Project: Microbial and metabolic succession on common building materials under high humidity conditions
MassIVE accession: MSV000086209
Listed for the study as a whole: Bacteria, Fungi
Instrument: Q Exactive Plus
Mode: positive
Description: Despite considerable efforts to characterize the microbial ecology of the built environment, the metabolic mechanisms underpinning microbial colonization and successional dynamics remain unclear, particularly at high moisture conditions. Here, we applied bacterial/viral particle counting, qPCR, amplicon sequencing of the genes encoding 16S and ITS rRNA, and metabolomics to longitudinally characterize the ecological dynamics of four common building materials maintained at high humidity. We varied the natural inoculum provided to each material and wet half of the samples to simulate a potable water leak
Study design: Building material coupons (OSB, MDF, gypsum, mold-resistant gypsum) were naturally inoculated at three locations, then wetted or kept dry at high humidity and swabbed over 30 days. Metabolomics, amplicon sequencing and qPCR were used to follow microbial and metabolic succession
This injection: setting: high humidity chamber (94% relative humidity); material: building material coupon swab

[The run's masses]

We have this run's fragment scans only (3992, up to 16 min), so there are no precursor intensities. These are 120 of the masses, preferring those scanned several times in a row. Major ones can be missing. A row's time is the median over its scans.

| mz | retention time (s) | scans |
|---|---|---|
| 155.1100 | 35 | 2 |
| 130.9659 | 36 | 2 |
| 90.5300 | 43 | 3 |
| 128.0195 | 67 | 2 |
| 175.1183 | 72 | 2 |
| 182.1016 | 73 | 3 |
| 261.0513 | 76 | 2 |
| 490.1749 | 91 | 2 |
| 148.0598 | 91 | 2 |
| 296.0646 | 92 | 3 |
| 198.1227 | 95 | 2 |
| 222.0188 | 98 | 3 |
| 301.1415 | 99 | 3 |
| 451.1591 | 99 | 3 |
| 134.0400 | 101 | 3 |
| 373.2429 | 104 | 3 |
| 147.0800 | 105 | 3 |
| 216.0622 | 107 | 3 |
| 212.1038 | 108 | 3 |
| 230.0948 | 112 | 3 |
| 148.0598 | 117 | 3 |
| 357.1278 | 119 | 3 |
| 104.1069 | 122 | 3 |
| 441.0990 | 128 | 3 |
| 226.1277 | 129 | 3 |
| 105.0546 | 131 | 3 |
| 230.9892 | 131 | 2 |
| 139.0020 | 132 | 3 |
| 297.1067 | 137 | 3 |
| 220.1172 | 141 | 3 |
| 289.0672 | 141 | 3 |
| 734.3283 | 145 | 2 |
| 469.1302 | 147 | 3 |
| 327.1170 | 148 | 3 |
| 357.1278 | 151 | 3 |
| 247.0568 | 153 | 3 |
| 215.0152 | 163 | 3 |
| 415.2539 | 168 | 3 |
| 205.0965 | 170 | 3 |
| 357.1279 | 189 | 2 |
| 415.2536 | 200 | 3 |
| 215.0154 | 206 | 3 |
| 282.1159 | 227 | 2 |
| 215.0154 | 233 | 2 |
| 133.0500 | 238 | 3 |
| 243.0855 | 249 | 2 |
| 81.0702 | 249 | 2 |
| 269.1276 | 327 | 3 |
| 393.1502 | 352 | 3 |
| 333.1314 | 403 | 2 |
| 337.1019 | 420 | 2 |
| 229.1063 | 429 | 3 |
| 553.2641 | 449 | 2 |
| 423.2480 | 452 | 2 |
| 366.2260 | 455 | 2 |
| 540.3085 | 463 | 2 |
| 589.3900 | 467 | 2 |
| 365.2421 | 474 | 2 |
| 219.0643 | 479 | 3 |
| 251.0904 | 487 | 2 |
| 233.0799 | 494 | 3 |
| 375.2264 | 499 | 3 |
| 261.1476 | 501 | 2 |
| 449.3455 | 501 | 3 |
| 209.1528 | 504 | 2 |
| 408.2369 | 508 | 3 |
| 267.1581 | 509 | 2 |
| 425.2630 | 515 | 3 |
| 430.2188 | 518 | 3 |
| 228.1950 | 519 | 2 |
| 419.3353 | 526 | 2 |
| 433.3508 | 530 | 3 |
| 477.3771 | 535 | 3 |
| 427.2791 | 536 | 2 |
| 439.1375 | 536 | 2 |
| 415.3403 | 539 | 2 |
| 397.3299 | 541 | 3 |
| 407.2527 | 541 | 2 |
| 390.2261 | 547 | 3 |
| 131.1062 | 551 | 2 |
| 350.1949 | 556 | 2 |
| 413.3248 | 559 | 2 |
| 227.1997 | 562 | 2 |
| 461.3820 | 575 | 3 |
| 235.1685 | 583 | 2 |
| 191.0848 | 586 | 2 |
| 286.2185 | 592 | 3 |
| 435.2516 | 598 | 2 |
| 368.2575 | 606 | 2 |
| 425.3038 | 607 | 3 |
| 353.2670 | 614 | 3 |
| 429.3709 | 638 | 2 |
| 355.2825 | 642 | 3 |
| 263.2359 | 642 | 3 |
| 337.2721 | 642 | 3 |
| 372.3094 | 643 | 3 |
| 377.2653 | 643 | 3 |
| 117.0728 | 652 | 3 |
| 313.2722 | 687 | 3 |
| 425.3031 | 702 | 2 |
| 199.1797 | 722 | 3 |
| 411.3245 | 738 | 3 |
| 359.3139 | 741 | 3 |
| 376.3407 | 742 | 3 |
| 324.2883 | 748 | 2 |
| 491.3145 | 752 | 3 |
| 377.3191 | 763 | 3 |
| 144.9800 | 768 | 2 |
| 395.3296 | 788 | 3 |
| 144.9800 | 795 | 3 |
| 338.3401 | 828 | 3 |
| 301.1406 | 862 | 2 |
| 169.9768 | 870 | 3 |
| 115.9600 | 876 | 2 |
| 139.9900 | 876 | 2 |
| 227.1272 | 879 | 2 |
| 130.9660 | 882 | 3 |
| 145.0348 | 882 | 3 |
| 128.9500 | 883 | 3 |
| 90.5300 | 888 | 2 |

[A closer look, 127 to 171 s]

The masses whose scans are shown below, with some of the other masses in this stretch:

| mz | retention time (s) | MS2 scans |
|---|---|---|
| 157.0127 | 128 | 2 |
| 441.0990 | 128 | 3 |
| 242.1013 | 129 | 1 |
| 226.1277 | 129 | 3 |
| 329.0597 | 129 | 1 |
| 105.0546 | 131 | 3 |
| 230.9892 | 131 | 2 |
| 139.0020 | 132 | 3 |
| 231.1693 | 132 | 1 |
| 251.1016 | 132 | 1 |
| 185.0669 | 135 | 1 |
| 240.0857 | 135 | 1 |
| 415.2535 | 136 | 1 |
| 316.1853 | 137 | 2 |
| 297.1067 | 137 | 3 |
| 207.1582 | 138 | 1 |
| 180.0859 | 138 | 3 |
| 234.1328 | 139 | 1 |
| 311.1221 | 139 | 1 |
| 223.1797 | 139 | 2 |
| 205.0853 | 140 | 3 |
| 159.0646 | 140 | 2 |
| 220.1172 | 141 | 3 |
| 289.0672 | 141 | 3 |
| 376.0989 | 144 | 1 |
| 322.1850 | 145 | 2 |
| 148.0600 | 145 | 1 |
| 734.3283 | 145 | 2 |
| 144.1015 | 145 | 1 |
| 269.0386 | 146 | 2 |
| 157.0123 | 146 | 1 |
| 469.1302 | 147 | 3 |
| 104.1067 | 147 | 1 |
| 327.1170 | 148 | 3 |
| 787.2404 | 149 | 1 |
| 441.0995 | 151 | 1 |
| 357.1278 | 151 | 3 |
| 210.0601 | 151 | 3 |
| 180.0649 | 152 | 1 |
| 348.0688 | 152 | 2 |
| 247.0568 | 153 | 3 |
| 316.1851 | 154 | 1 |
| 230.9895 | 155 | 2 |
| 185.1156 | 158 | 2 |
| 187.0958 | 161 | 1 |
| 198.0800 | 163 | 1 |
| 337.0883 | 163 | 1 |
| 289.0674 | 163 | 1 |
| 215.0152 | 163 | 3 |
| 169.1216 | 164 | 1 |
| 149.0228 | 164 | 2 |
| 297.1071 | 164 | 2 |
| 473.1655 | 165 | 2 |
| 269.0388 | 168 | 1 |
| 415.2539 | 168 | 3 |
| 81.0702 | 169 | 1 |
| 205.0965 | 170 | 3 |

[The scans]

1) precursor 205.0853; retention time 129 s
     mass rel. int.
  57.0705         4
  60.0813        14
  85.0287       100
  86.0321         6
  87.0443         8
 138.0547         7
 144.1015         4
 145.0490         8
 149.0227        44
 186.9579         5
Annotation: The ion is C12H13O3+.
Structure candidates for C12H14O4 [M+H-H2O]+, most likely first:
Monobutyl phthalate, CCCCOC(=O)c1ccccc1C(=O)O, p=27%
Diethyl phthalate, CCOC(=O)c1ccccc1C(=O)OCC, p=6%
other, p=67%

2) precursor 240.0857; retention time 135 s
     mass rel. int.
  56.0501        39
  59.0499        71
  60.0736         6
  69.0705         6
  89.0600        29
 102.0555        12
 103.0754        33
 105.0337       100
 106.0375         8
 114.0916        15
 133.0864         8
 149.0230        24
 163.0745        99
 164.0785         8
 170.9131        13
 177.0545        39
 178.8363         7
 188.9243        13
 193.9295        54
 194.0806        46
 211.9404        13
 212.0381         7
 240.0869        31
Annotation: Likely formula C11H13NO5 ([M+H]+, ion C11H14NO5+).
Structure candidates for C11H13NO5 [M+H]+, most likely first:
NC(CCOc1ccc(C(=O)O)cc1)C(=O)O (in silico), p=8%
2-amino-4-(1,3-benzodioxol-5-yloxy)butanoic acid, NC(CCOc1ccc2c(c1)OCO2)C(=O)O, p=3%
other, p=89%

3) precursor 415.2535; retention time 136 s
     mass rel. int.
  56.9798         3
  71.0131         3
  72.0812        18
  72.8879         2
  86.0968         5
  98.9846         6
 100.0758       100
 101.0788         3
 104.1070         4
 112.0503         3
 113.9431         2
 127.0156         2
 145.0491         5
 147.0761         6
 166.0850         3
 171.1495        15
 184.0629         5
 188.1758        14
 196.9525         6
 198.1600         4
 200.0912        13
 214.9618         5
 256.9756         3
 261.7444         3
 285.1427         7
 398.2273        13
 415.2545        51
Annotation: Likely formula C19H34N4O6 ([M+H]+, ion C19H35N4O6+).

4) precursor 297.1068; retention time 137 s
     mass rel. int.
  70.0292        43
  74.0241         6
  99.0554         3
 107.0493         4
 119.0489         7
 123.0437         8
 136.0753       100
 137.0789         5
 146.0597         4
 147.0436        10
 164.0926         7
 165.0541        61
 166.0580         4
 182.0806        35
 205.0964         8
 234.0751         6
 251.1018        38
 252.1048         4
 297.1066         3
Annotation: The ion is C13H17N2O6+.

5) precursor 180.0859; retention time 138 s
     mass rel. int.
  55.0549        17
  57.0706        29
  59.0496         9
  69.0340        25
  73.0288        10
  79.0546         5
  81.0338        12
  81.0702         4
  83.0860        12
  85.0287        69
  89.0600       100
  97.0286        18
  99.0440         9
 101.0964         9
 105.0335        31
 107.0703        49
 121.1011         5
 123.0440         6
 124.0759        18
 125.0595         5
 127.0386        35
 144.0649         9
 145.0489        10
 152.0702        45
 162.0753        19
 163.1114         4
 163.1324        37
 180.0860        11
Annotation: The ion is C6H14NO5+.

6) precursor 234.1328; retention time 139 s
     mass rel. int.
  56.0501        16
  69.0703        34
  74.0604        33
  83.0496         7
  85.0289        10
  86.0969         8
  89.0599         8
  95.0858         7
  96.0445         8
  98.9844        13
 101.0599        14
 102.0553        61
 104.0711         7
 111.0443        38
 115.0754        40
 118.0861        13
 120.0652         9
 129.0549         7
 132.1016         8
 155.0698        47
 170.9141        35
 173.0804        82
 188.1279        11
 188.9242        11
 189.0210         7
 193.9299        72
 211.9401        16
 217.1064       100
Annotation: Likely formula C10H19NO5 ([M+H]+, ion C10H20NO5+).
Structure candidates, most likely first:
Lactone G (AA-DEG), O=C1CCCCC(=O)OCCOCCO1 as [M+NH4]+, p=10%
CC(O)C(NC(=O)CCCCCO)C(=O)O as [M+H]+ (in silico), p=9%
1,4,7,10,13-pentaoxacyclopentadec-14-yne, C1#COCCOCCOCCOCCO1 as [M+NH4]+, p=5%
O=C(CCCCCO)NC(CCO)C(=O)O as [M+H]+ (in silico), p=4%
other, p=72%

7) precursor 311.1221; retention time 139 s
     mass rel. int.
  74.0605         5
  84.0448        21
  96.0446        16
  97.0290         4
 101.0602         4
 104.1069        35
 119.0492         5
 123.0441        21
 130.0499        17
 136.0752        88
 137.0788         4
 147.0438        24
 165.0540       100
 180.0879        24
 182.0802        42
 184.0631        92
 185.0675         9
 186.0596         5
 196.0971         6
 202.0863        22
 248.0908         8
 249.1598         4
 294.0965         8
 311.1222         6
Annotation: [M+H]+ of C14H18N2O6. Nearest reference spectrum Glutamyltyrosine, NC(CCC(O)=NC(Cc1ccc(O)cc1)C(=O)O)C(=O)O; the fit is partial, so an isomer is as likely.

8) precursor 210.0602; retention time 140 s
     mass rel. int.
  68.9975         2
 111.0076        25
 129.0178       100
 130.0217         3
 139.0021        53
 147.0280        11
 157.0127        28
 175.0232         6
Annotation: Putatively Citric acid (C6H8O7, [M+NH4]+): O=C(O)CC(O)(CC(=O)O)C(=O)O. (Carboxylic acids and derivatives)

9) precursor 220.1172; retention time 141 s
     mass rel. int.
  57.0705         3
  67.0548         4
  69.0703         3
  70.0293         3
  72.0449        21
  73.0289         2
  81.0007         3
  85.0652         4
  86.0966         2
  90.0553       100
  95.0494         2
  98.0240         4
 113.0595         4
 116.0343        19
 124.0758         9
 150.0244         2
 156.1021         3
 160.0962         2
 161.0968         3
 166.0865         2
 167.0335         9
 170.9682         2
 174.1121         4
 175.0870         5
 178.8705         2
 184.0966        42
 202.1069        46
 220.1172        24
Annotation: C9H17NO5, seen as [M+H]+. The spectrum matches pantothenic acid, CC(C)(CO)C(O)C(=O)NCCC(=O)O (MSI level 2). Belongs to Organic oxygen compounds > Organooxygen compounds.

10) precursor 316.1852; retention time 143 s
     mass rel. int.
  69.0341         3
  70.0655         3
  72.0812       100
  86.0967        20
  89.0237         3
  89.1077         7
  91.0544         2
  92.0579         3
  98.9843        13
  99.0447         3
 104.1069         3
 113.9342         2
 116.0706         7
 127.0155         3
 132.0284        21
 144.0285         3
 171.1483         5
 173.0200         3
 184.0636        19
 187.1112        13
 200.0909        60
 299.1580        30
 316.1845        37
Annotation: Likely formula C14H25N3O5 ([M+H]+, ion C14H26N3O5+). Class: Carboxylic acids and derivatives.
Structure candidates for C14H25N3O5 [M+H]+, most likely first:
CC(C)CC(NC(=O)C1OC1C(=O)O)C(=O)NCCCCN, p=37%
CCC(C)C(NC(=O)C1OC1C(=O)O)C(=O)NCCCCN, p=11%
other, p=52%

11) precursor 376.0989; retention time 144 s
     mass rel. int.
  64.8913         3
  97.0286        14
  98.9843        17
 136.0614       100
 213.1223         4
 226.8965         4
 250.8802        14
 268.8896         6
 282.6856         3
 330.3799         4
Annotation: Likely formula C12H18N5O7P ([M+H]+, ion C12H19N5O7P+). Class: Purine nucleotides.

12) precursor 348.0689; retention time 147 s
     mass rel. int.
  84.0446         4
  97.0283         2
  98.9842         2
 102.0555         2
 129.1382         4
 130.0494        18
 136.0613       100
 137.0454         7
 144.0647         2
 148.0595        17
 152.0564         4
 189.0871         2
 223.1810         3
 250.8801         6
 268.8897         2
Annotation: Likely formula C10H14N5O7P ([M+H]+, ion C10H15N5O7P+). Class: Purine nucleotides.
Structure candidates for C10H14N5O7P [M+H]+, most likely first:
2'-Adenylic acid, Nc1ncnc2c1ncn2C1OC(CO)C(O)C1OP(=O)(O)O, p=48%
3'-AMP, Nc1ncnc2c1ncn2C1OC(CO)C(OP(=O)(O)O)C1O, p=12%
Nc1ncnc2c1ncn2C1OC(CO)C2OP(O)(O)(O)OC21, p=6%
adenosine 5'-monophosphate, Nc1ncnc2c1ncn2C1OC(COP(=O)(O)O)C(O)C1O, p=4%
Nc1ncnc2c1ncn2C1OC(CO)C(O)(P(=O)(O)O)C1O, p=4%
other, p=26%

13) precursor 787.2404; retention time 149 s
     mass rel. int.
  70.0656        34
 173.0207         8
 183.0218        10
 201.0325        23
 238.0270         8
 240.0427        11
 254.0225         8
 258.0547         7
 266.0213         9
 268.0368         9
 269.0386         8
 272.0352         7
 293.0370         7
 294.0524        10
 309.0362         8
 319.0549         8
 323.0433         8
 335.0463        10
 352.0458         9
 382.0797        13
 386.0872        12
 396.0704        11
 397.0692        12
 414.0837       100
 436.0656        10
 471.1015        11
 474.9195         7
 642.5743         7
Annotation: Small ions: 70.0656 C4H8N+.

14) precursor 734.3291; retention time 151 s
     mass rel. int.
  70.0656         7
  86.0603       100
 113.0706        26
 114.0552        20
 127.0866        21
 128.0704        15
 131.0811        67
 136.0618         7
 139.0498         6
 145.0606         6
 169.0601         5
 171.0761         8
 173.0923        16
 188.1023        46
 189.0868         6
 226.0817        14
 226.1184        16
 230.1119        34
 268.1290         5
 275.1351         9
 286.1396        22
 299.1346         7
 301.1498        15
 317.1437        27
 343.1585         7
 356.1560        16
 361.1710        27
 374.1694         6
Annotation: Small ions: 131.0811 C5H11N2O2+, 127.0866 C6H11N2O+, 114.0552 C5H8NO2+, 113.0706 C5H9N2O+, 86.0603 C4H8NO+.

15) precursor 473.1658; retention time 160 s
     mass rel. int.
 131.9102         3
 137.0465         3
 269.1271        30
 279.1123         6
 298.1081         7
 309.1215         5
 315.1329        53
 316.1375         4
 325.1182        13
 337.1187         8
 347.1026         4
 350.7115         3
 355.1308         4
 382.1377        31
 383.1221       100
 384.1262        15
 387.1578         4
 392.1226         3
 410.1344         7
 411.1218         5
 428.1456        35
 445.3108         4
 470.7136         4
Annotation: Likely formula C22H24N4O8 ([M+H]+, ion C22H25N4O8+). Class: Carboxylic acids and derivatives.
Structure candidates for C22H24N4O8 [M+H]+, most likely first:
NC(=O)C(O)C1NC(=O)C(N)Cc2ccc(O)c(c2)Oc2cccc(c2)CC(C(=O)O)NC1=O, p=30%
NC(=O)C(O)C1N=C(O)C(N)Cc2ccc(O)c(c2)Oc2ccc(cc2)CC(C(=O)O)N=C1O, p=12%
other, p=58%

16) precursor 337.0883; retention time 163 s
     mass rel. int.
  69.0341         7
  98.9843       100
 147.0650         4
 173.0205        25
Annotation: Likely formula C9H21O11P ([M+H]+, ion C9H22O11P+).
Structure candidates for C9H21O11P [M+H]+, most likely first:
O=P(O)(OCC(O)CO)OCC(O)C(O)C(O)C(O)CO (in silico), p=17%
other, p=83%

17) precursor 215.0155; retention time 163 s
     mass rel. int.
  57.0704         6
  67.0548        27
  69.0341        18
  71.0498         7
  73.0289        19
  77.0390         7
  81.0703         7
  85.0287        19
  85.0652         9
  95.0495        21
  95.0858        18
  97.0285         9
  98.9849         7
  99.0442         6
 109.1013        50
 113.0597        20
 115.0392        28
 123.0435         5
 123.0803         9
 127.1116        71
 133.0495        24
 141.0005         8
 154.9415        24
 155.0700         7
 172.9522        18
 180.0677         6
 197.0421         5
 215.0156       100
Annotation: The ion is C6H8NaO7+. Another ion of the same compound would help confirm this.

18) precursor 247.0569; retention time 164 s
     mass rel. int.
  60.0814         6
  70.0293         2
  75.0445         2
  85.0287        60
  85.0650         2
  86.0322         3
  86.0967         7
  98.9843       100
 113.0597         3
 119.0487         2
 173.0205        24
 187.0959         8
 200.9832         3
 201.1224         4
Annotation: Tentatively glycero-3-phospho-(1'-glycerol), O=P(O)(OCC(O)CO)OCC(O)CO (C6H15O8P, [M+H]+).
Structure candidates for C6H15O8P [M+H]+, most likely first:
glycero-3-phospho-(1'-glycerol), O=P(O)(OCC(O)CO)OCC(O)CO, p=53%
bis(1,3-dihydroxypropan-2-yl) hydrogen phosphate, O=P(O)(OC(CO)CO)OC(CO)CO, p=7%
O=P(O)(OCC(O)CO)OC(CO)CO, p=4%
other, p=36%

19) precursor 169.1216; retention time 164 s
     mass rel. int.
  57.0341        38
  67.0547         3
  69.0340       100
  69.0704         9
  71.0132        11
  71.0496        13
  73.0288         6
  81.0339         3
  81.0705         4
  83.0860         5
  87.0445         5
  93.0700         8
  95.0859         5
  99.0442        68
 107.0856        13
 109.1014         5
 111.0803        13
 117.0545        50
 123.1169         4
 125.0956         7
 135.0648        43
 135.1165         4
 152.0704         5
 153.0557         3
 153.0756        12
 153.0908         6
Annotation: Likely formula C10H16O2 ([M+H]+, ion C10H17O2+).

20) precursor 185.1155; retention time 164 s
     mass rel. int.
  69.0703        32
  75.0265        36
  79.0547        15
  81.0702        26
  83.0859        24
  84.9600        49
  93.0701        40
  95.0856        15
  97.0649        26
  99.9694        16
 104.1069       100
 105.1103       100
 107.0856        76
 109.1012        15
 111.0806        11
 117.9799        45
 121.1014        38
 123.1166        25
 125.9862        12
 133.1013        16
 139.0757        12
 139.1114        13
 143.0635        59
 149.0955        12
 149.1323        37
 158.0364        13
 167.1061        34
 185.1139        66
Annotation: Losses from the precursor: H2O to 167.1061, 2 H2O to 149.0955, CH2O2 to 139.1114. Small ions: 121.1014 C9H13+, 107.0856 C8H11+, 104.1069 C5H14NO+, 97.0649 C6H9O+, 93.0701 C7H9+.

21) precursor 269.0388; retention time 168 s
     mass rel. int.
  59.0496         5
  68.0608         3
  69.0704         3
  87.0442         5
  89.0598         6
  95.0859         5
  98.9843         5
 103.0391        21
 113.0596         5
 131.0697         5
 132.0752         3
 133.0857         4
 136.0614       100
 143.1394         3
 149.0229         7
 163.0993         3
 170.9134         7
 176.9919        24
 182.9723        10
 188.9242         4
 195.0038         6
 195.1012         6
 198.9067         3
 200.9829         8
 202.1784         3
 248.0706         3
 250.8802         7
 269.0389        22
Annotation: The ion is C6H15NaO8P+. This scan alone may not settle the call.

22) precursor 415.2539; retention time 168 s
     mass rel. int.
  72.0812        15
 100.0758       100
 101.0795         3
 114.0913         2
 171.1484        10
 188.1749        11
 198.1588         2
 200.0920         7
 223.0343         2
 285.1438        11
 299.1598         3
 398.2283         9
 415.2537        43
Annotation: Likely formula C19H34N4O6 ([M+H]+, ion C19H35N4O6+). Class: Carboxylic acids and derivatives.

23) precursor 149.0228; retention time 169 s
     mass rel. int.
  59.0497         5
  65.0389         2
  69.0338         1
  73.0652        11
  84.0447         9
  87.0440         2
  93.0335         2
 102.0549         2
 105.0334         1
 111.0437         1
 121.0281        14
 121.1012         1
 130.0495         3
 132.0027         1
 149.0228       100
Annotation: The ion is C8H5O3+. Possibly formed in the source.

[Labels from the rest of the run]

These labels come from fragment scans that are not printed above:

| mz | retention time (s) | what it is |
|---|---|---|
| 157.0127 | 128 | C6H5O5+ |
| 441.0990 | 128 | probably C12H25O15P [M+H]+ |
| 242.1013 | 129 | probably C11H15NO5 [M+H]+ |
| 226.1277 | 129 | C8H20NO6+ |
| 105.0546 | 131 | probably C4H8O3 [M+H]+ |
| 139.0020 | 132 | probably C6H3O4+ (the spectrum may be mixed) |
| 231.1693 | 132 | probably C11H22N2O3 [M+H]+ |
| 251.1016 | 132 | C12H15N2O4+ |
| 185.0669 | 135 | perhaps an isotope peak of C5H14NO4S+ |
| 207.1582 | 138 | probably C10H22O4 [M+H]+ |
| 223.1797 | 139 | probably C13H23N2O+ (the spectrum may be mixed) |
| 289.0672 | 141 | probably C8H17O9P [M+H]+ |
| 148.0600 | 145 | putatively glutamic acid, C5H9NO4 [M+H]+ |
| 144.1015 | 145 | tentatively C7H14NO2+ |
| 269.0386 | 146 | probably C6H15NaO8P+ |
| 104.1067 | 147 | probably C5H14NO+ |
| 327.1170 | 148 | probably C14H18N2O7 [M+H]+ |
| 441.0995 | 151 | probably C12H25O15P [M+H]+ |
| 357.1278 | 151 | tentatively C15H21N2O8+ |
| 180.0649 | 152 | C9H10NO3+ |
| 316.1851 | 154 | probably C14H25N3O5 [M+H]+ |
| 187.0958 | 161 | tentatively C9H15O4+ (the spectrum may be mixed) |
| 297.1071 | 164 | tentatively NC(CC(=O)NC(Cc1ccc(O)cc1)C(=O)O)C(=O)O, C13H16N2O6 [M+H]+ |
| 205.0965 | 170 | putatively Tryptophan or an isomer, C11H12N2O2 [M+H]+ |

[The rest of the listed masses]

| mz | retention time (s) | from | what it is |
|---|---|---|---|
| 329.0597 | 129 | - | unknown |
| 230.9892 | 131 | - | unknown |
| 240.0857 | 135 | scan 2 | probably C11H13NO5 [M+H]+ |
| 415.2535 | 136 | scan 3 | probably C19H34N4O6 [M+H]+ |
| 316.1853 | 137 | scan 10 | probably C14H25N3O5 [M+H]+ |
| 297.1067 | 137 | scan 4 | C13H17N2O6+ |
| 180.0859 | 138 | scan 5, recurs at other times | C6H14NO5+ (perhaps background, or a peak's tail) |
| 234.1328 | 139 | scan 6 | probably C10H19NO5 [M+H]+ |
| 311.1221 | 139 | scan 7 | tentatively Glutamyltyrosine or an isomer, C14H18N2O6 [M+H]+ |
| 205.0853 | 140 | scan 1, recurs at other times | C12H13O3+ (perhaps background, or a peak's tail) |
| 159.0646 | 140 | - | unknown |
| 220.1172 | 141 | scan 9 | putatively pantothenic acid, C9H17NO5 [M+H]+ |
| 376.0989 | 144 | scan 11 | probably C12H18N5O7P [M+H]+ |
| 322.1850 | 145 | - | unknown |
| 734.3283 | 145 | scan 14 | unknown |
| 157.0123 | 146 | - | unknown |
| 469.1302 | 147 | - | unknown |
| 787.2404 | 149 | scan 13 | unknown |
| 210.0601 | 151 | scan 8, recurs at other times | putatively Citric acid, C6H8O7 [M+NH4]+ (perhaps background, or a peak's tail) |
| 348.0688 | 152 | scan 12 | probably C10H14N5O7P [M+H]+ |
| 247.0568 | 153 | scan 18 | tentatively glycero-3-phospho-(1'-glycerol), C6H15O8P [M+H]+ |
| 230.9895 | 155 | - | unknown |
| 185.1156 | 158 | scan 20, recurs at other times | unknown (perhaps background, or a peak's tail) |
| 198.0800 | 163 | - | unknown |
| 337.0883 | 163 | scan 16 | probably C9H21O11P [M+H]+ |
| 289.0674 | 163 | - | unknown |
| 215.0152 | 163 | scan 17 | probably C6H8NaO7+ |
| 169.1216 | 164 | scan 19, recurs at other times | probably C10H16O2 [M+H]+ (perhaps background, or a peak's tail) |
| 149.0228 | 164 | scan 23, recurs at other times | probably C8H5O3+ (perhaps background, or a peak's tail) |
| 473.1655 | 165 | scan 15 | probably C22H24N4O8 [M+H]+ |
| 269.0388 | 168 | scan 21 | probably C6H15NaO8P+ |
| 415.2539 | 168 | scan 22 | probably C19H34N4O6 [M+H]+ |
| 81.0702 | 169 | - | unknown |